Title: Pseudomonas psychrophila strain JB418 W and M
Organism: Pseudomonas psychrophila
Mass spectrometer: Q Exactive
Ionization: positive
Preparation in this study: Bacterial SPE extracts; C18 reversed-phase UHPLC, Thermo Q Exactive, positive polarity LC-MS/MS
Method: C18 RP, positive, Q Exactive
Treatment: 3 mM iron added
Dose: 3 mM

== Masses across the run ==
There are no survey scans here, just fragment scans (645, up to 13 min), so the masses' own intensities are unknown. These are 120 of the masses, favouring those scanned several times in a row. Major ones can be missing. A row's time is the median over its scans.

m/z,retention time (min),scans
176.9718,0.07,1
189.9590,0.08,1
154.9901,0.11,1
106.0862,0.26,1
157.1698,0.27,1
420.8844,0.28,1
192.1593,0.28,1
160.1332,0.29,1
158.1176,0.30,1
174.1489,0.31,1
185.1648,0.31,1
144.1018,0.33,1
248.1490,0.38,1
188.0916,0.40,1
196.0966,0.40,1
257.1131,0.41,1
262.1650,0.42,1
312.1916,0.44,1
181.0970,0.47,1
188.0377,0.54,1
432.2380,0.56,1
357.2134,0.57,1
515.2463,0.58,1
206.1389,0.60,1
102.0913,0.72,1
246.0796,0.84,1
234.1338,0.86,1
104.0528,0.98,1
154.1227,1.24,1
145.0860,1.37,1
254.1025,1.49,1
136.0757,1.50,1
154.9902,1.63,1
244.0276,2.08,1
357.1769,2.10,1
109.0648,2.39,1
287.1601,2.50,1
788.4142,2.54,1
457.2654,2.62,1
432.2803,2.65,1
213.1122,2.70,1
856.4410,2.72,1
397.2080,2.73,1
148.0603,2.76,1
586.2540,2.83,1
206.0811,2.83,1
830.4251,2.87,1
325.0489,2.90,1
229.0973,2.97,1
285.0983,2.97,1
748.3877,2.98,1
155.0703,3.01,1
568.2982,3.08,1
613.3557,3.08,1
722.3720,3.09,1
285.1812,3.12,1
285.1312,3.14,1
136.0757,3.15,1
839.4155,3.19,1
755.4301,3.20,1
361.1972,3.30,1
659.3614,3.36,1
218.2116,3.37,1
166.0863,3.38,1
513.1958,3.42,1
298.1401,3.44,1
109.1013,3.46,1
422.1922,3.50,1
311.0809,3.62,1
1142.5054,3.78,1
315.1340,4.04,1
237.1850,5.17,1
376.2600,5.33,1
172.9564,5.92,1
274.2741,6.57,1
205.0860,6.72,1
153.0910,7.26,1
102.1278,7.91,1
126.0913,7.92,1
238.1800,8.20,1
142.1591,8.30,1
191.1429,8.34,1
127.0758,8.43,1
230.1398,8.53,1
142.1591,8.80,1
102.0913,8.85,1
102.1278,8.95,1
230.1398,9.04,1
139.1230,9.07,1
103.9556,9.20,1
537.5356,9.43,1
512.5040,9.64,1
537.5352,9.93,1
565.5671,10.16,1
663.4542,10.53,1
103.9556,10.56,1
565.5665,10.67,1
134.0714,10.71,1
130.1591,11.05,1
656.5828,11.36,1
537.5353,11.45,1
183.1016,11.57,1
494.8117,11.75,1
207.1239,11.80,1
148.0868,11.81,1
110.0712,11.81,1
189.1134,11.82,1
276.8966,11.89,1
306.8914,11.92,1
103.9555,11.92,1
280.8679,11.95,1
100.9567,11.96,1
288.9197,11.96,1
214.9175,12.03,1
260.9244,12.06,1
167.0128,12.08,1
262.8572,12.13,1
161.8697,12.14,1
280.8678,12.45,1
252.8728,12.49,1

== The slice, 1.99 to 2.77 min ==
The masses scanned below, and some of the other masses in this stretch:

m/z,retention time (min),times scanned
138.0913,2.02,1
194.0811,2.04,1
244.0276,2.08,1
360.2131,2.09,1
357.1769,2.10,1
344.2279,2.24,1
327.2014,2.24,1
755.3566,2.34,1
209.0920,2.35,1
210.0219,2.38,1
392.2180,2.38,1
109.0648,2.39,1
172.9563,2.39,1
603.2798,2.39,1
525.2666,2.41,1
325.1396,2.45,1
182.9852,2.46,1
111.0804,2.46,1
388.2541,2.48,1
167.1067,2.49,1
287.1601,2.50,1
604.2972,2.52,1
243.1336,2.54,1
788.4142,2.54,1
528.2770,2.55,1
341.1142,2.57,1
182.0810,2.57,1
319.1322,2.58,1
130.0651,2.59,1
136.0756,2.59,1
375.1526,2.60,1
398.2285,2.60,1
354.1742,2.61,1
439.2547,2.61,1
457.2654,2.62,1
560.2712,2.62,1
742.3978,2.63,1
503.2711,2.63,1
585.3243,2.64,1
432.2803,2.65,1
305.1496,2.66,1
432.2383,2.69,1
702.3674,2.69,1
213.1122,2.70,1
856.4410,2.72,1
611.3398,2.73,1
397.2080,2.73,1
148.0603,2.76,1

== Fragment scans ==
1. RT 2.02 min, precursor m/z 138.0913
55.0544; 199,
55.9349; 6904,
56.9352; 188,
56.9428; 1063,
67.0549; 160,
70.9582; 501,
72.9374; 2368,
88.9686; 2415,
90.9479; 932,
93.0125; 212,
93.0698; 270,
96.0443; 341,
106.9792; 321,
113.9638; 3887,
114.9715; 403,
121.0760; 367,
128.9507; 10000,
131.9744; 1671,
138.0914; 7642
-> Likely inorganic or metal-containing ion. (p = 0.80)

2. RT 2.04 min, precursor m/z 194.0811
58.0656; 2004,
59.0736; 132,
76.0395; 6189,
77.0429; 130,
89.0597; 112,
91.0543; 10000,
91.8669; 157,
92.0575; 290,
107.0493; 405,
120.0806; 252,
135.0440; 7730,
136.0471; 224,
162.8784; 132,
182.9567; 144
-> C10H11NO3, seen as [M+H]+; assigned to Phenylacetylglycine, O=C(O)CNC(=O)Cc1ccccc1. (p = 0.92). Likely class: Carboxylic acids and derivatives.
Ranked candidates for C10H11NO3 [M+H]+: Phenylacetylglycine, O=C(O)CNC(=O)Cc1ccccc1, p=92%; other, p=8%
Peak formulas, by exact mass: 58.0656 = C3H8N+; 76.0395 = C2H6NO2+; 91.0543 = C7H7+ benzyl/tropylium; 107.0493 = C7H7O+; 135.0440 = C8H7O2+

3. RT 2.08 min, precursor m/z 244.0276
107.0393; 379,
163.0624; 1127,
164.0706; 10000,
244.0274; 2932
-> C9H10NO5S+; most likely C9H9NO5S as [M+H]+. No structure assigned. (p = 0.88).
Peak formulas, by exact mass: 163.0624 = C9H9NO2+•; 164.0706 = C9H10NO2+; 244.0274 = C9H10NO5S+ (precursor)

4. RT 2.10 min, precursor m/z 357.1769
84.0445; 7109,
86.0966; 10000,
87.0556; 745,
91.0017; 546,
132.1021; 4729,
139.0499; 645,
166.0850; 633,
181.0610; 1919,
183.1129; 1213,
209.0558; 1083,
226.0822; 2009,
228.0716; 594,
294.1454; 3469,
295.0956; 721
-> C15H25N4O6+; most likely C15H24N4O6 as [M+H]+. No structure assigned. (p = 0.99).
Peak formulas, by exact mass: 84.0445 = C4H6NO+; 86.0966 = C5H12N+; 87.0556 = C3H7N2O+; 91.0017 = C2H3O4+; 132.1021 = C6H14NO2+; 139.0499 = C6H7N2O2+; 181.0610 = C8H9N2O3+; 183.1129 = C9H15N2O2+; 209.0558 = C9H9N2O4+; 226.0822 = C9H12N3O4+; 294.1454 = C14H20N3O4+

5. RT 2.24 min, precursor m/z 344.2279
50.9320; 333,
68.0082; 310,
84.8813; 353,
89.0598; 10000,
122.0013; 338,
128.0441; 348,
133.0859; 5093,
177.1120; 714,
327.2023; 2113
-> C14H30O8, seen as [M+NH4]+; assigned to heptaethylene glycol, OCCOCCOCCOCCOCCOCCOCCO. (p = 0.95). Likely class: Organooxygen compounds.
Ranked candidates for C14H30O8 [M+NH4]+: heptaethylene glycol, OCCOCCOCCOCCOCCOCCOCCO, p=95%; other, p=5%
Peak formulas, by exact mass: 89.0598 = C4H9O2+ (piece *CCOCCO); 133.0859 = C6H13O3+ (piece *CCOCCOCCO); 177.1120 = C8H17O4+ (piece *CCOCCOCCOCCO); 327.2023 = C14H31O8+

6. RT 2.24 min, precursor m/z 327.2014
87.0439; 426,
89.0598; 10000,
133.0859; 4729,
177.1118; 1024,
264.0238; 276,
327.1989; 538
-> Comes out with scan 5, and together they fit one molecule, C14H30O8, as [M+NH4]+ there and [M+H]+ here. So this ion is probably C14H31O8+.
Peak formulas, by exact mass: 87.0439 = C4H7O2+; 89.0598 = C4H9O2+; 133.0859 = C6H13O3+; 177.1118 = C8H17O4+; 327.1989 = C14H31O8+ (precursor)

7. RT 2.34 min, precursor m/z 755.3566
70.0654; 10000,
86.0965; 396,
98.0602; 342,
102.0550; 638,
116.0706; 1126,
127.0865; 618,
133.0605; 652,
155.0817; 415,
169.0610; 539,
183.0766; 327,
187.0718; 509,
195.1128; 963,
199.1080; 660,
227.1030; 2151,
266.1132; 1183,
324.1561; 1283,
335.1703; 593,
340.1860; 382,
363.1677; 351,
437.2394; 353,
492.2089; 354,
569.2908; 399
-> C32H51N8O13+; most likely C32H50N8O13 as [M+H]+. No structure assigned. (p = 0.92). Likely class: Polypeptides.
Peak formulas, by exact mass: 70.0654 = C4H8N+; 102.0550 = C4H8NO2+; 116.0706 = C5H10NO2+; 127.0865 = C6H11N2O+; 133.0605 = C4H9N2O3+; 155.0817 = C7H11N2O2+; 169.0610 = C7H9N2O3+; 195.1128 = C10H15N2O2+; 199.1080 = C9H15N2O3+; 227.1030 = C10H15N2O4+; 266.1132 = C12H16N3O4+; 335.1703 = C15H27O8+

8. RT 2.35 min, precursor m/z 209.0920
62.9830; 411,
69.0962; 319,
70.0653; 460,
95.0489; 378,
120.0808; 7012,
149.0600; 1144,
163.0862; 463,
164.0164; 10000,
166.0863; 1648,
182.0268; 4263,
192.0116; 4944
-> C10H13N2O3+; most likely C10H12N2O3 as [M+H]+. No structure assigned. Some main peaks are unassigned, so the spectrum may be mixed.

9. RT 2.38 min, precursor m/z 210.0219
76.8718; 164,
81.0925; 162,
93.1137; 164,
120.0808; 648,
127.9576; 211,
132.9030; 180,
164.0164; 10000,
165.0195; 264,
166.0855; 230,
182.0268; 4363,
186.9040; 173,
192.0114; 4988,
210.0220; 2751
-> C9H8NO3S+; most likely C9H7NO3S as [M+H]+. No structure assigned. (p = 0.88).
Peak formulas, by exact mass: 164.0164 = C8H6NOS+; 182.0268 = C8H8NO2S+; 192.0114 = C9H6NO2S+; 210.0220 = C9H8NO3S+ (precursor)

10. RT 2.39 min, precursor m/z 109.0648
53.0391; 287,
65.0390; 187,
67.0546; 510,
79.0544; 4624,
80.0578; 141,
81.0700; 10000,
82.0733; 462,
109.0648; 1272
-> The ion is C7H9O+. (p = 1.00).
Peak formulas, by exact mass: 67.0546 = C5H7+; 79.0544 = C6H7+; 81.0700 = C6H9+; 109.0648 = C7H9O+ (precursor)

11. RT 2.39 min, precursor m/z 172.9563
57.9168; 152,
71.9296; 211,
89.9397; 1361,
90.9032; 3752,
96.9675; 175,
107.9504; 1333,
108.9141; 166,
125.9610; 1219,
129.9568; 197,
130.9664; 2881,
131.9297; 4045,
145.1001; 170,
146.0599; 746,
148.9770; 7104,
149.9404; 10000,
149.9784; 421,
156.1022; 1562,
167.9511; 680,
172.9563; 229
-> Likely inorganic or metal-containing ion. (p = 0.80)

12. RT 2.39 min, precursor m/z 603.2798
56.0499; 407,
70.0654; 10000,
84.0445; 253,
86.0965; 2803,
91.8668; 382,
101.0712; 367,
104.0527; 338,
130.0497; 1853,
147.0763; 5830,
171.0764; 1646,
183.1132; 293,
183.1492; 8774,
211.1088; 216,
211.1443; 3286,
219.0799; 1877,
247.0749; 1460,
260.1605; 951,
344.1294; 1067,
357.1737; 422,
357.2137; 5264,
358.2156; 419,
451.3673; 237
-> C25H43N6O9S+; most likely C25H42N6O9S as [M+H]+. No structure assigned. (p = 1.00). Likely class: Polypeptides.
Peak formulas, by exact mass: 56.0499 = C3H6N+; 70.0654 = C4H8N+; 86.0965 = C5H12N+; 130.0497 = C5H8NO3+; 147.0763 = C5H11N2O3+; 171.0764 = C7H11N2O3+; 183.1492 = C10H19N2O+; 211.1443 = C11H19N2O2+; 260.1605 = C11H22N3O4+; 357.2137 = C16H29N4O5+

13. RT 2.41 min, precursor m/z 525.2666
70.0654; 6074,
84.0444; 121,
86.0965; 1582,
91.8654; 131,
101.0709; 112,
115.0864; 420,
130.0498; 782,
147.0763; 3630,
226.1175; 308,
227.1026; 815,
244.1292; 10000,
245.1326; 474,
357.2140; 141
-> The ion is C23H37N6O8+. (p = 0.94). Likely class: Polypeptides.
Peak formulas, by exact mass: 70.0654 = C4H8N+; 86.0965 = C5H12N+; 115.0864 = C5H11N2O+; 130.0498 = C5H8NO3+; 147.0763 = C5H11N2O3+; 227.1026 = C10H15N2O4+; 244.1292 = C10H18N3O4+

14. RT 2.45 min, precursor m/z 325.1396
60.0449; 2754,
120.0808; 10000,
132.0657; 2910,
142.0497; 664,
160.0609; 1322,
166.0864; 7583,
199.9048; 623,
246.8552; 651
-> C15H21N2O6+; most likely C15H20N2O6 as [M+H]+. No structure assigned. (p = 0.99). Likely class: Polypeptides.
Ranked candidates for C15H20N2O6 [M+H]+: CC(O)C(=O)NC(CO)C(=O)NC(Cc1ccccc1)C(=O)O (in silico), p=24%; other, p=76%
Peak formulas, by exact mass: 60.0449 = C2H6NO+; 120.0808 = C8H10N+; 132.0657 = C5H10NO3+; 142.0497 = C6H8NO3+; 160.0609 = C6H10NO4+; 166.0864 = C9H12NO2+

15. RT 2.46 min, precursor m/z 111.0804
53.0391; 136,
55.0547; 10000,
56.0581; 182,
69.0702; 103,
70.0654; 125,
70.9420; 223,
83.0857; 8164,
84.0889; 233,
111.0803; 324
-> The ion is C7H11O+. (p = 1.00).
Ranked candidates for C7H12O2 [M+H-H2O]+: 2-heptenoic acid, CCCCC=CC(=O)O, p=13%; 5-propyloxolan-2-one, CCCC1CCC(=O)O1, p=6%; other, p=81%
Peak formulas, by exact mass: 55.0547 = C4H7+; 83.0857 = C6H11+; 111.0803 = C7H11O+ (precursor)

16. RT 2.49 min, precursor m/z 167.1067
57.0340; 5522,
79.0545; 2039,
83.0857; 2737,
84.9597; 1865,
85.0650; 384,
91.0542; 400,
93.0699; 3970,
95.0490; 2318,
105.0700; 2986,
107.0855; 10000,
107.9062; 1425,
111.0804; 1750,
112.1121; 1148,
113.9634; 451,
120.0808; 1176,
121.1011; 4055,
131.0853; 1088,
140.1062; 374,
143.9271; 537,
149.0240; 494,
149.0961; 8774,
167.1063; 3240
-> Losses from the precursor: H2O to 149.0961, 2 H2O to 131.0853, CH2O2 to 121.1011, C2H4O2 to 107.0855. Fragments with one fitting formula: 149.0961 C10H13O+, 121.1011 C9H13+, 120.0808 C8H10N+, 111.0804 C7H11O+, 107.0855 C8H11+, 105.0700 C8H9+, 95.0490 C6H7O+, 93.0699 C7H9+, 83.0857 C6H11+, 79.0545 C6H7+, 57.0340 C3H5O+. No formula scored well. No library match.

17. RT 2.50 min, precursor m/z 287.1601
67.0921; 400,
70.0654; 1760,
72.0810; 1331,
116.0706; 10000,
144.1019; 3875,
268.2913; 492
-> C13H23N2O5+; most likely C13H22N2O5 as [M+H]+. No structure assigned. (p = 1.00). Likely class: Carboxylic acids and derivatives.
Ranked candidates for C13H22N2O5 [M+H]+: CC(O)C(=O)NC(C(=O)N1CCCC1C(=O)O)C(C)C (in silico), p=13%; other, p=87%
Peak formulas, by exact mass: 70.0654 = C4H8N+; 72.0810 = C4H10N+; 116.0706 = C5H10NO2+; 144.1019 = C7H14NO2+

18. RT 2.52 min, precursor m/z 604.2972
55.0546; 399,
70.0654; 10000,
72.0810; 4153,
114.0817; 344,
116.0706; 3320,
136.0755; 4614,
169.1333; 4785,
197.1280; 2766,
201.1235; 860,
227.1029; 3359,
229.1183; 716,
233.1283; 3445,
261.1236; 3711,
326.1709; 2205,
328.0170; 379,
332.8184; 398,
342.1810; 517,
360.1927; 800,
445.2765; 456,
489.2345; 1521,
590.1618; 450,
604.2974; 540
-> Likely beta-casochemotide-1, CC(C)C(NC(=O)C1CCCN1C(=O)C(N)Cc1ccc(O)cc1)C(=O)NC(CCC(=O)O)C(=O)N1CCCC1C(=O)O or a close isomer (C29H41N5O9, [M+H]+). (p = 0.76). Likely class: Polypeptides.
Peak formulas, by exact mass: 70.0654 = C4H8N+; 72.0810 = C4H10N+; 116.0706 = C5H10NO2+; 136.0755 = C8H10NO+; 169.1333 = C9H17N2O+; 197.1280 = C10H17N2O2+; 201.1235 = C9H17N2O3+; 227.1029 = C10H15N2O4+; 229.1183 = C10H17N2O4+; 233.1283 = C13H17N2O2+; 261.1236 = C14H17N2O3+; 326.1709 = C15H24N3O5+; 342.1810 = C19H24N3O3+; 360.1927 = C19H26N3O4+; 489.2345 = C24H33N4O7+; 604.2974 = C29H42N5O9+ (precursor)

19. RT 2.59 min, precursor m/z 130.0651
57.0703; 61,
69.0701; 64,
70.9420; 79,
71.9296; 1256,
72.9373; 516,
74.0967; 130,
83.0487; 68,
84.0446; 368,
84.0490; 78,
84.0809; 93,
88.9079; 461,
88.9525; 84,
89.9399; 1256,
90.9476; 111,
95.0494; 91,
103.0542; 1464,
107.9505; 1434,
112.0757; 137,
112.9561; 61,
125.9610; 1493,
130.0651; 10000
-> Ion formula probably C9H8N+.

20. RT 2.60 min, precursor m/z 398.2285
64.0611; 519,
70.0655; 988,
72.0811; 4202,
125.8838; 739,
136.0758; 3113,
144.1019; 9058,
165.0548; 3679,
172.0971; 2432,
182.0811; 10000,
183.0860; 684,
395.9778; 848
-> Formula candidates: C19H32N3O6+ 0.84. If right, neutral C19H31N3O6, [M+H]+. If C19H32N3O6+: assigned ions: 182.0811 C9H12NO3+, 172.0971 C8H14NO3+, 165.0548 C9H9O3+, 144.1019 C7H14NO2+, 136.0758 C8H10NO+, 72.0811 C4H10N+, 70.0655 C4H8N+. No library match.

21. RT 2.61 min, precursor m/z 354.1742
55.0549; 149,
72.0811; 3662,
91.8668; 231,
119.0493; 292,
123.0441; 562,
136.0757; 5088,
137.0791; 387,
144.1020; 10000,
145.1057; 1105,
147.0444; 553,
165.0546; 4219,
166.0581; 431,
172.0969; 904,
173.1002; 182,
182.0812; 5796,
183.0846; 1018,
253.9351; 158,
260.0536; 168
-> C17H25N2O6+; most likely C17H24N2O6 as [M+H]+. No structure assigned. The selected precursor is its M+1 isotope peak. (p = 0.87)

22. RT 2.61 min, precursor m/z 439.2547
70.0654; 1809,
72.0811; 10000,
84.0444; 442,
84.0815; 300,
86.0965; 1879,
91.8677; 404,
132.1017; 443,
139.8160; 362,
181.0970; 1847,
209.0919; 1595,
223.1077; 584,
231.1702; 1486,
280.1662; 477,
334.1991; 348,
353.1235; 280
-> Ion formula probably C21H35N4O6+. Another ion of the same compound would help confirm this. (p = 0.87).
Peak formulas, by exact mass: 70.0654 = C4H8N+; 72.0811 = C4H10N+; 84.0444 = C4H6NO+; 86.0965 = C5H12N+; 132.1017 = C6H14NO2+; 181.0970 = C9H13N2O2+; 209.0919 = C10H13N2O3+; 223.1077 = C11H15N2O3+; 231.1702 = C11H23N2O3+; 280.1662 = C14H22N3O3+

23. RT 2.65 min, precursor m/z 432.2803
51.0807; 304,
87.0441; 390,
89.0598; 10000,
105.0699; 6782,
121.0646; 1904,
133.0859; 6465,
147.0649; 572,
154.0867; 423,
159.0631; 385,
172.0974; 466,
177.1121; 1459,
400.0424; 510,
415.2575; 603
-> [M+NH4]+ of C18H38O10; best candidate, uncertain: Nonaethylene glycol, OCCOCCOCCOCCOCCOCCOCCOCCOCCO. (p = 0.70). Likely class: Organooxygen compounds.
Ranked candidates for C18H38O10 [M+NH4]+: Nonaethylene glycol, OCCOCCOCCOCCOCCOCCOCCOCCOCCO, p=70%; other, p=30%
Peak formulas, by exact mass: 89.0598 = C4H9O2+; 105.0699 = C8H9+; 121.0646 = C8H9O+; 133.0859 = C6H13O3+; 147.0649 = C6H11O4+; 154.0867 = C8H12NO2+; 172.0974 = C8H14NO3+; 177.1121 = C8H17O4+

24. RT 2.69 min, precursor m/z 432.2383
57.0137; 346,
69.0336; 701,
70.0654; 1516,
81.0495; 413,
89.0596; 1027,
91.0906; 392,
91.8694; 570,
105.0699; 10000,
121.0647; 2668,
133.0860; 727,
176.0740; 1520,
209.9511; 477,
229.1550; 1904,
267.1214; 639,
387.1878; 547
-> C24H34NO6+; most likely C24H30O6 as [M+NH4]+. No structure assigned. (p = 0.70).
Ranked candidates for C24H30O6 [M+NH4]+: Cc1ccc(C2OC3COC(c4ccc(C(C)C)cc4)OC3C(C(O)CO)O2)cc1 (in silico), p=11%; other, p=89%
Peak formulas, by exact mass: 69.0336 = C4H5O+; 105.0699 = C8H9+; 121.0647 = C8H9O+

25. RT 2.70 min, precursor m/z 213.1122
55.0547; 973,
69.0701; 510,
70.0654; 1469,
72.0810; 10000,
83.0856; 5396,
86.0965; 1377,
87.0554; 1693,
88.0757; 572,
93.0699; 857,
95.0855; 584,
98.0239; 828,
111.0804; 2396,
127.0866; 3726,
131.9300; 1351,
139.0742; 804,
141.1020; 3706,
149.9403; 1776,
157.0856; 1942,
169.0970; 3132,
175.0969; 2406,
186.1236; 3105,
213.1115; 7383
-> Fragments with one fitting formula: 169.0970 C8H13N2O2+, 157.0856 C8H13O3+, 141.1020 C7H13N2O+, 111.0804 C7H11O+, 95.0855 C7H11+, 93.0699 C7H9+, 88.0757 C4H10NO+, 83.0856 C6H11+, 72.0810 C4H10N+, 70.0654 C4H8N+, 69.0701 C5H9+, 55.0547 C4H7+. No formula scored well. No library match.

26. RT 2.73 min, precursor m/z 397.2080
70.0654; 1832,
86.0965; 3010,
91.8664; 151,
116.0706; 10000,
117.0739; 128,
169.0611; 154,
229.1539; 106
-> C18H29N4O6+; most likely C18H28N4O6 as [M+H]+. No structure assigned. (p = 0.87). Likely class: Polypeptides.
Ranked candidates for C18H28N4O6 [M+H]+: CC(C)CC(NC(=O)CNC(=O)C1CCC(=O)N1)C(=O)N1CCCC1C(=O)O (in silico), p=14%; CCC(C)C(NC(=O)CNC(=O)C1CCC(=O)N1)C(=O)N1CCCC1C(=O)O (in silico), p=6%; other, p=80%
Peak formulas, by exact mass: 70.0654 = C4H8N+; 86.0965 = C5H12N+; 116.0706 = C5H10NO2+

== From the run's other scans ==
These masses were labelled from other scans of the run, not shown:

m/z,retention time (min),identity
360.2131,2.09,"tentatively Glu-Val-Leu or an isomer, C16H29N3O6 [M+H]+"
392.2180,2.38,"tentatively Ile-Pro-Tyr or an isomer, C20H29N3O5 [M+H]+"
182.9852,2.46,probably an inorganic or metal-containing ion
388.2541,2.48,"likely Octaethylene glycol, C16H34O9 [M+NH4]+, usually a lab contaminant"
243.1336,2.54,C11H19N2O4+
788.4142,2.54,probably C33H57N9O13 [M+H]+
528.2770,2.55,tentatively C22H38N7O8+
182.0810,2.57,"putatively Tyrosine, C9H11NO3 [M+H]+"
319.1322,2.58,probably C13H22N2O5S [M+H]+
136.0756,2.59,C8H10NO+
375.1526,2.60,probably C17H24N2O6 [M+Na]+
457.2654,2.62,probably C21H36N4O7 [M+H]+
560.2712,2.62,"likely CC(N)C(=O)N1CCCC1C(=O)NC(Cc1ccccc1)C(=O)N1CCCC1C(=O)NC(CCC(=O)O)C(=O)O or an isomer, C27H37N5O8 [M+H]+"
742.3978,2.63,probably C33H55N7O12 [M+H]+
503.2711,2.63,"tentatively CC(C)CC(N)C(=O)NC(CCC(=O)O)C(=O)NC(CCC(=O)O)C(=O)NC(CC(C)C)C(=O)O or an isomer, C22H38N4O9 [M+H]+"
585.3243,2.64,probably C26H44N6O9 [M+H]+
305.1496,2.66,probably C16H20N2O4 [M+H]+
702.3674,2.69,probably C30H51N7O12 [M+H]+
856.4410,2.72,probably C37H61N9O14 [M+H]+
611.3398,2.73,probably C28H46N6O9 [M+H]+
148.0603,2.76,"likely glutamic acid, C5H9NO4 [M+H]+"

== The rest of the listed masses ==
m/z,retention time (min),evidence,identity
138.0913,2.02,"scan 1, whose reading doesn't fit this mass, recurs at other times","unassigned (perhaps background, or a peak's tail)"
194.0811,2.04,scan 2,"Phenylacetylglycine, C10H11NO3 [M+H]+"
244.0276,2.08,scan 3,probably C9H9NO5S [M+H]+
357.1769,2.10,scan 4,probably C15H24N4O6 [M+H]+
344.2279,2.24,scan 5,"heptaethylene glycol, C14H30O8 [M+NH4]+, usually a lab contaminant"
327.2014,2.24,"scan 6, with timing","probably [M+H]+ of the molecule that gives 344.2279 (heptaethylene glycol), usually a lab contaminant"
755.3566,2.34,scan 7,probably C32H50N8O13 [M+H]+
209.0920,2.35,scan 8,probably C10H12N2O3 [M+H]+ (the spectrum may be mixed)
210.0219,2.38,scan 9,probably C9H7NO3S [M+H]+
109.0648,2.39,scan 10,C7H9O+
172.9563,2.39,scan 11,probably an inorganic or metal-containing ion
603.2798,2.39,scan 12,probably C25H42N6O9S [M+H]+
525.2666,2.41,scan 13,C23H37N6O8+
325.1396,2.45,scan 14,probably C15H20N2O6 [M+H]+
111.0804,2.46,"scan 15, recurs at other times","C7H11O+ (perhaps background, or a peak's tail)"
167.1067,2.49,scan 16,unassigned
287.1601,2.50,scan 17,probably C13H22N2O5 [M+H]+
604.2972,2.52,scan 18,"likely beta-casochemotide-1 or an isomer, C29H41N5O9 [M+H]+"
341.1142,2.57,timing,probably [M+Na]+ of the molecule that gives 319.1322 (C13H22N2O5S)
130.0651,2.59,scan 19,tentatively C9H8N+
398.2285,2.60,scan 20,unassigned
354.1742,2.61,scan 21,perhaps an isotope peak of C17H25N2O6+
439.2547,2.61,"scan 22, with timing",probably [M+H-H2O]+ of the molecule that gives 457.2654 (C21H36N4O7)
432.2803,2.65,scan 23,"tentatively Nonaethylene glycol, C18H38O10 [M+NH4]+, usually a lab contaminant"
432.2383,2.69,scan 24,probably C24H30O6 [M+NH4]+
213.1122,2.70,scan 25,unassigned
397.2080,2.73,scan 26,probably C18H28N4O6 [M+H]+

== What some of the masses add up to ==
- At 2.24 min, 2 masses probably come from one molecule, heptaethylene glycol (C14H30O8), usually a lab contaminant: 344.2279 [M+NH4]+ and 327.2014 [M+H]+.
- At 2.58 min, 2 masses probably come from one molecule, C13H22N2O5S: 319.1322 [M+H]+ and 341.1142 [M+Na]+.
- At 2.62 min, 2 masses probably come from one molecule, C21H36N4O7: 457.2654 [M+H]+ and 439.2547 [M+H-H2O]+.